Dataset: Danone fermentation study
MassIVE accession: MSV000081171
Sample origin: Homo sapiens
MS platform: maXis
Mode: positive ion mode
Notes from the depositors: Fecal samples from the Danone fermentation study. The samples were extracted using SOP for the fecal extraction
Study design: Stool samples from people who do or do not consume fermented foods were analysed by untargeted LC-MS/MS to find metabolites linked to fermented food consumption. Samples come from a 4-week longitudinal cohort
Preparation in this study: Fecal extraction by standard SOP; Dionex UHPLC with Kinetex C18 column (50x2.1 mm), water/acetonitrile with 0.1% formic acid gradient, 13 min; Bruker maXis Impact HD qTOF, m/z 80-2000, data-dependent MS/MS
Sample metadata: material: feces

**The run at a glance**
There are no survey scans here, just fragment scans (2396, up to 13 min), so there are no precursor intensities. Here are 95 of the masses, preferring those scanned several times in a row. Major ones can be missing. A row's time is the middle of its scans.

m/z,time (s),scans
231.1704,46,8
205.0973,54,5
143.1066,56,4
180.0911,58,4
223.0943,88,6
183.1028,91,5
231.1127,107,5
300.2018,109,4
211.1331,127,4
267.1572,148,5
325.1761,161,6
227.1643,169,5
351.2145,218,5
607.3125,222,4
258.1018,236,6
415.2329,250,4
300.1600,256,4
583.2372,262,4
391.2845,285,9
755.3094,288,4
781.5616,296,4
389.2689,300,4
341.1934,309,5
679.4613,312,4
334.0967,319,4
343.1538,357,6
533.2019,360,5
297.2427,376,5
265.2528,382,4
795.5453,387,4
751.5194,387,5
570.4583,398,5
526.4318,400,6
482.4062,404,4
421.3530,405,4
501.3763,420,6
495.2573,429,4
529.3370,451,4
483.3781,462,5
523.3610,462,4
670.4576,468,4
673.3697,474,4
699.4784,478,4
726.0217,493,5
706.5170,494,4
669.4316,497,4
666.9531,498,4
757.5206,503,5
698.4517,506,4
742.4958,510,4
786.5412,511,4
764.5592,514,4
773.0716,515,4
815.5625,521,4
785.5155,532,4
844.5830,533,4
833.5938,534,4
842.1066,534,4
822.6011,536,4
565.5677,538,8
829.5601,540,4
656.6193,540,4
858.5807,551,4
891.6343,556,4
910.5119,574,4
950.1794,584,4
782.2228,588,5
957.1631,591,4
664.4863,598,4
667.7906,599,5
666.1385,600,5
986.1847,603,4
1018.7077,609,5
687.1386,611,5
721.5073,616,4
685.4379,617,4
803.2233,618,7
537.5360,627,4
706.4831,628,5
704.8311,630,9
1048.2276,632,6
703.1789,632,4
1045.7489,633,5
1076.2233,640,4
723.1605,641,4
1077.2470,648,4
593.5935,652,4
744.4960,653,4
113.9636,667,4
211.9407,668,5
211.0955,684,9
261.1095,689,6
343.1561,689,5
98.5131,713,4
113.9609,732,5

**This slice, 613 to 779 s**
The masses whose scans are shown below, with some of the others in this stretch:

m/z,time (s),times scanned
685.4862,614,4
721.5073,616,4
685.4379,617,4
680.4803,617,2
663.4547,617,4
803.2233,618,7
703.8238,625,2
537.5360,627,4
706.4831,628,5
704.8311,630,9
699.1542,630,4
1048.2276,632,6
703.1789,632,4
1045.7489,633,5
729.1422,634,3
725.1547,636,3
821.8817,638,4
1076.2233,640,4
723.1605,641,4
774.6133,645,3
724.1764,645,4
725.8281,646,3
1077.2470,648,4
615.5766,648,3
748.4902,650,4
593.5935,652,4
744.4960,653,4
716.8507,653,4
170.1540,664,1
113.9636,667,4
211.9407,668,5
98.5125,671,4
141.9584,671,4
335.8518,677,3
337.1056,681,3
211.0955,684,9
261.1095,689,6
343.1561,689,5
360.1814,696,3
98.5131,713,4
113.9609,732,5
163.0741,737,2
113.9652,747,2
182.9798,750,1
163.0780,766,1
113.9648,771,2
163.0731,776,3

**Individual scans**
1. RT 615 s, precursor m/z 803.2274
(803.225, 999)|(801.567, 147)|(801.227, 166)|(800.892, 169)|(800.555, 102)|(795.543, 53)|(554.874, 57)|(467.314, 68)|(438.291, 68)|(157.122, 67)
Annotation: By mass alone: 157.122 C9H17O2+. No confident formula. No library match.

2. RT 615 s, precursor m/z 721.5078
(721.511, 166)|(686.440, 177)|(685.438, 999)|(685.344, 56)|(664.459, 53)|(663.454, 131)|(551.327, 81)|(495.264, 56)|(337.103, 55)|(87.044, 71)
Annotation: Best ion formula, uncertain: C44H70N2O4P+. This ion alone may not settle the call. Much of the strong signal is not assigned to this ion.

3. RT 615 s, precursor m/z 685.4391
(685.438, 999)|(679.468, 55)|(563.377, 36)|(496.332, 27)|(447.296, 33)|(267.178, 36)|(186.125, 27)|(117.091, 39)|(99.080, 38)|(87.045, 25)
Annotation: Best ion formula, uncertain: C42H63NaO4P+. This ion alone may not settle the call.

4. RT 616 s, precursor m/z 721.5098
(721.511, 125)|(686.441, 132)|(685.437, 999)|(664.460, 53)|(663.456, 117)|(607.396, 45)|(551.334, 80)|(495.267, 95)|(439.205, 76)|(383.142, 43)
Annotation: Best ion formula, uncertain: C44H70N2O4P+. This ion alone may not settle the call. Much of the strong signal is not assigned to this ion.

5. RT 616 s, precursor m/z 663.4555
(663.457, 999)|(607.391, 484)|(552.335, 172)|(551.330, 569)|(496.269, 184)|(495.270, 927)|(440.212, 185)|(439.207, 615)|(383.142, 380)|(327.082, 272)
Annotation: Composition C42H64O4P+; not identified further.

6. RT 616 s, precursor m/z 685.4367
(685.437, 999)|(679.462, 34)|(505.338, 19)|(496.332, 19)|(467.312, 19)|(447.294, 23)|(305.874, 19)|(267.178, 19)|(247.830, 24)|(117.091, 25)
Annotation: Best ion formula, uncertain: C42H63NaO4P+. This ion alone may not settle the call.

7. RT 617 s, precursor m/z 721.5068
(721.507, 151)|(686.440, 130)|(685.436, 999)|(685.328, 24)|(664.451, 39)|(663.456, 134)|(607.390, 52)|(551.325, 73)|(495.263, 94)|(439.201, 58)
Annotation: Best ion formula, uncertain: C44H70N2O4P+. This ion alone may not settle the call. Much of the strong signal is not assigned to this ion.

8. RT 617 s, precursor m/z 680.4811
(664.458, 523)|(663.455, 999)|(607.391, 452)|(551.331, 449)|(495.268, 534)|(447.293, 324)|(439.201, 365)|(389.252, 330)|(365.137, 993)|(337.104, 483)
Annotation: Best ion formula, uncertain: C42H67NO4P+. This scan alone may not settle the call.

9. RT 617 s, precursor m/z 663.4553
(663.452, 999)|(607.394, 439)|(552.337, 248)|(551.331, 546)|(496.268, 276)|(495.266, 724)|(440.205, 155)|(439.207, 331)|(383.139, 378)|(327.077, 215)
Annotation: Composition C42H64O4P+; not identified further. This scan alone may not settle the call.

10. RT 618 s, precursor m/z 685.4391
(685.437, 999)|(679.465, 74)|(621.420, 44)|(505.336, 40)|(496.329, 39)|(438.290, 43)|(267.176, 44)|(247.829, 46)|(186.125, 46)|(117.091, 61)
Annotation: Best ion formula, uncertain: C42H63NaO4P+. This ion alone may not settle the call.

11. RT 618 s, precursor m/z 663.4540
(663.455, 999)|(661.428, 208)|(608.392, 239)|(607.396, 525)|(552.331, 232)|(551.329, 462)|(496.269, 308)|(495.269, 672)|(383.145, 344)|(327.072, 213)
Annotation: [M+H]+ of C42H63O4P; best candidate, uncertain: Tris(2,4-di-tert-butylphenyl)phosphate, CC(C)(C)c1ccc(OP(=O)(Oc2ccc(C(C)(C)C)cc2C(C)(C)C)Oc2ccc(C(C)(C)C)cc2C(C)(C)C)c(C(C)(C)C)c1.

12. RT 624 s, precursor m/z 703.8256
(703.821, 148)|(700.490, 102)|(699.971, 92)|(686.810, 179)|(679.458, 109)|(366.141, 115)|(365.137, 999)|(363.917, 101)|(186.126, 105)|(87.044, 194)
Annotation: By mass alone: 87.044 C4H7O2+. No confident formula. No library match.

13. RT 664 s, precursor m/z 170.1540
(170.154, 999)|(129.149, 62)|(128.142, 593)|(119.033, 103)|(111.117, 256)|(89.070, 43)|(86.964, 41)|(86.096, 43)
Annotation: Ion C10H20NO+, likely [M+H]+ of C10H19NO; structure open. Estimated probability 0.94.
Annotated peaks: 170.154 = C10H20NO+ (precursor); 128.142 = C8H18N+ loss of C2H2O; 111.117 = C8H15+ loss of C2H5NO; 86.096 = C5H12N+ loss of C5H8O
Possible structures for C10H19NO [M+H]+ (probability): N-oct-7-enylacetamide, C=CCCCCCCNC(C)=O 0.11; not listed 0.89

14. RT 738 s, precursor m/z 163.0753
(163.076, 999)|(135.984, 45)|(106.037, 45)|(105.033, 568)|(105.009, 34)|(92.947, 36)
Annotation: Ion C10H11O2+, likely [M+H]+ of C10H10O2; structure open. Estimated probability 0.87.
Annotated peaks: 163.076 = C10H11O2+ (precursor); 105.033 = C7H5O+ loss of C3H6O
Possible structures for C10H10O2 [M+H]+ (probability): Allyl benzoate, C=CCOC(=O)c1ccccc1 0.33; 3-methyl-2,4-benzodioxepine, CC1OC=c2ccccc2=CO1 0.12; Benzoylacetone, CC(=O)CC(=O)c1ccccc1 0.10; not listed 0.45

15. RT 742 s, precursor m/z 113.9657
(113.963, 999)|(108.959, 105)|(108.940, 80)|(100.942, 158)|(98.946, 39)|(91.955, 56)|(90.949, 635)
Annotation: Reads as iron adduct ion (FeC2H4NO+). Estimated probability 0.96.

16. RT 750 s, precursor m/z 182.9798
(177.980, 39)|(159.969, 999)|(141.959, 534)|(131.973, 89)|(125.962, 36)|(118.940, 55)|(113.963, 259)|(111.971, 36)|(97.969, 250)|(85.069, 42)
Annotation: Likely inorganic or metal-containing ion. Estimated probability 0.80.

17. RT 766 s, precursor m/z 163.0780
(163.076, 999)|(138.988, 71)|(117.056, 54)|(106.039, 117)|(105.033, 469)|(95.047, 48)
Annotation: Ion C10H11O2+, likely [M+H]+ of C10H10O2; structure open. Estimated probability 0.82.
Annotated peaks: 163.076 = C10H11O2+ (precursor); 105.033 = C7H5O+ loss of C3H6O
Possible structures for C10H10O2 [M+H]+ (probability): Benzoylacetone, CC(=O)CC(=O)c1ccccc1 0.21; Allyl benzoate, C=CCOC(=O)c1ccccc1 0.13; 1-(7-methoxycyclohepta-1,3,4,6-tetraen-1-yl)ethanone, COC1=CC=C=CC=C1C(C)=O 0.10; 1-ethyl-3-phenyl-2,4-dioxabicyclo[1.1.0]butane, CCC12OC1(c1ccccc1)O2 0.05; 1-hexa-1,3,5-triynoxybutan-2-ol, C#CC#CC#COCC(O)CC 0.04; not listed 0.47

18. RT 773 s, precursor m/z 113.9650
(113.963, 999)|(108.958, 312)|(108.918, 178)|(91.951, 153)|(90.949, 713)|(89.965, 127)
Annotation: Likely inorganic or metal-containing ion. Estimated probability 0.65.

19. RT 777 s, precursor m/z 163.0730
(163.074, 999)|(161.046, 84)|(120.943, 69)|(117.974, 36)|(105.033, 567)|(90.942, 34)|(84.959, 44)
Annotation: Best ion formula, uncertain: C8H12NaO2+. This scan alone may not settle the call.

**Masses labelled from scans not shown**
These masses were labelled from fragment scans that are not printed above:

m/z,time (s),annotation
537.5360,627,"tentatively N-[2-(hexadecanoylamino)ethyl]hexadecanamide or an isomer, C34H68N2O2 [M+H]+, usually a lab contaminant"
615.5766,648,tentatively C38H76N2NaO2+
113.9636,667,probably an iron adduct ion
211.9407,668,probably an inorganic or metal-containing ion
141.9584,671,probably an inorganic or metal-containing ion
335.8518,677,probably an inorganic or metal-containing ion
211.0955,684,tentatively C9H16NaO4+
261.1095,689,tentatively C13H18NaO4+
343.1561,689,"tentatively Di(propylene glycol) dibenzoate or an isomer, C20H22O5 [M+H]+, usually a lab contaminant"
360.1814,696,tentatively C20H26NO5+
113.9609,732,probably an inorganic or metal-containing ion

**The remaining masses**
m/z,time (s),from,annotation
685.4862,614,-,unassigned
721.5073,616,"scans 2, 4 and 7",tentatively C44H70N2O4P+ (the spectrum may be mixed)
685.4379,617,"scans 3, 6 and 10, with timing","probably [M+Na]+ of the molecule that gives 663.4547 (tentatively Tris(2,4-di-tert-butylphenyl)phosphate), usually a lab contaminant"
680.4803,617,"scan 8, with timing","probably [M+NH4]+ of the molecule that gives 663.4547 (tentatively Tris(2,4-di-tert-butylphenyl)phosphate), usually a lab contaminant"
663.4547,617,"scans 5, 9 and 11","tentatively Tris(2,4-di-tert-butylphenyl)phosphate, C42H63O4P [M+H]+, usually a lab contaminant"
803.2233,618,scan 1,unassigned
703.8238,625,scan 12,unassigned
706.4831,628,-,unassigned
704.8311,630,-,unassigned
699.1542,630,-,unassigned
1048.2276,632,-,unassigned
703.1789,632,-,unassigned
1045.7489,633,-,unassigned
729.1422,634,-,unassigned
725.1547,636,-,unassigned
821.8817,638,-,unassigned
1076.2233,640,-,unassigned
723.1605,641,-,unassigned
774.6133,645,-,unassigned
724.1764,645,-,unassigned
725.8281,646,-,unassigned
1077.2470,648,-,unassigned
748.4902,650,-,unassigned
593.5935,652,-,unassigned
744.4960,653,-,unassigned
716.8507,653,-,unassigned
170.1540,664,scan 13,probably C10H19NO [M+H]+
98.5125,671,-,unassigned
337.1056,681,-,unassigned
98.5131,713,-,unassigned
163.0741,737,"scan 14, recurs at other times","probably C10H10O2 [M+H]+ (perhaps background, or a peak's tail)"
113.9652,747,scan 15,probably an iron adduct ion
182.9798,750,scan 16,probably an inorganic or metal-containing ion
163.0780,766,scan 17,probably C10H10O2 [M+H]+
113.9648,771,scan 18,probably an inorganic or metal-containing ion
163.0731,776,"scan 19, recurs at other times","tentatively C8H12NaO2+ (perhaps background, or a peak's tail)"

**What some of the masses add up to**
- At 617 s, 3 masses probably come from one molecule, tentatively Tris(2,4-di-tert-butylphenyl)phosphate (C42H63O4P), usually a lab contaminant: 663.4547 [M+H]+, 685.4379 [M+Na]+ and 680.4803 [M+NH4]+.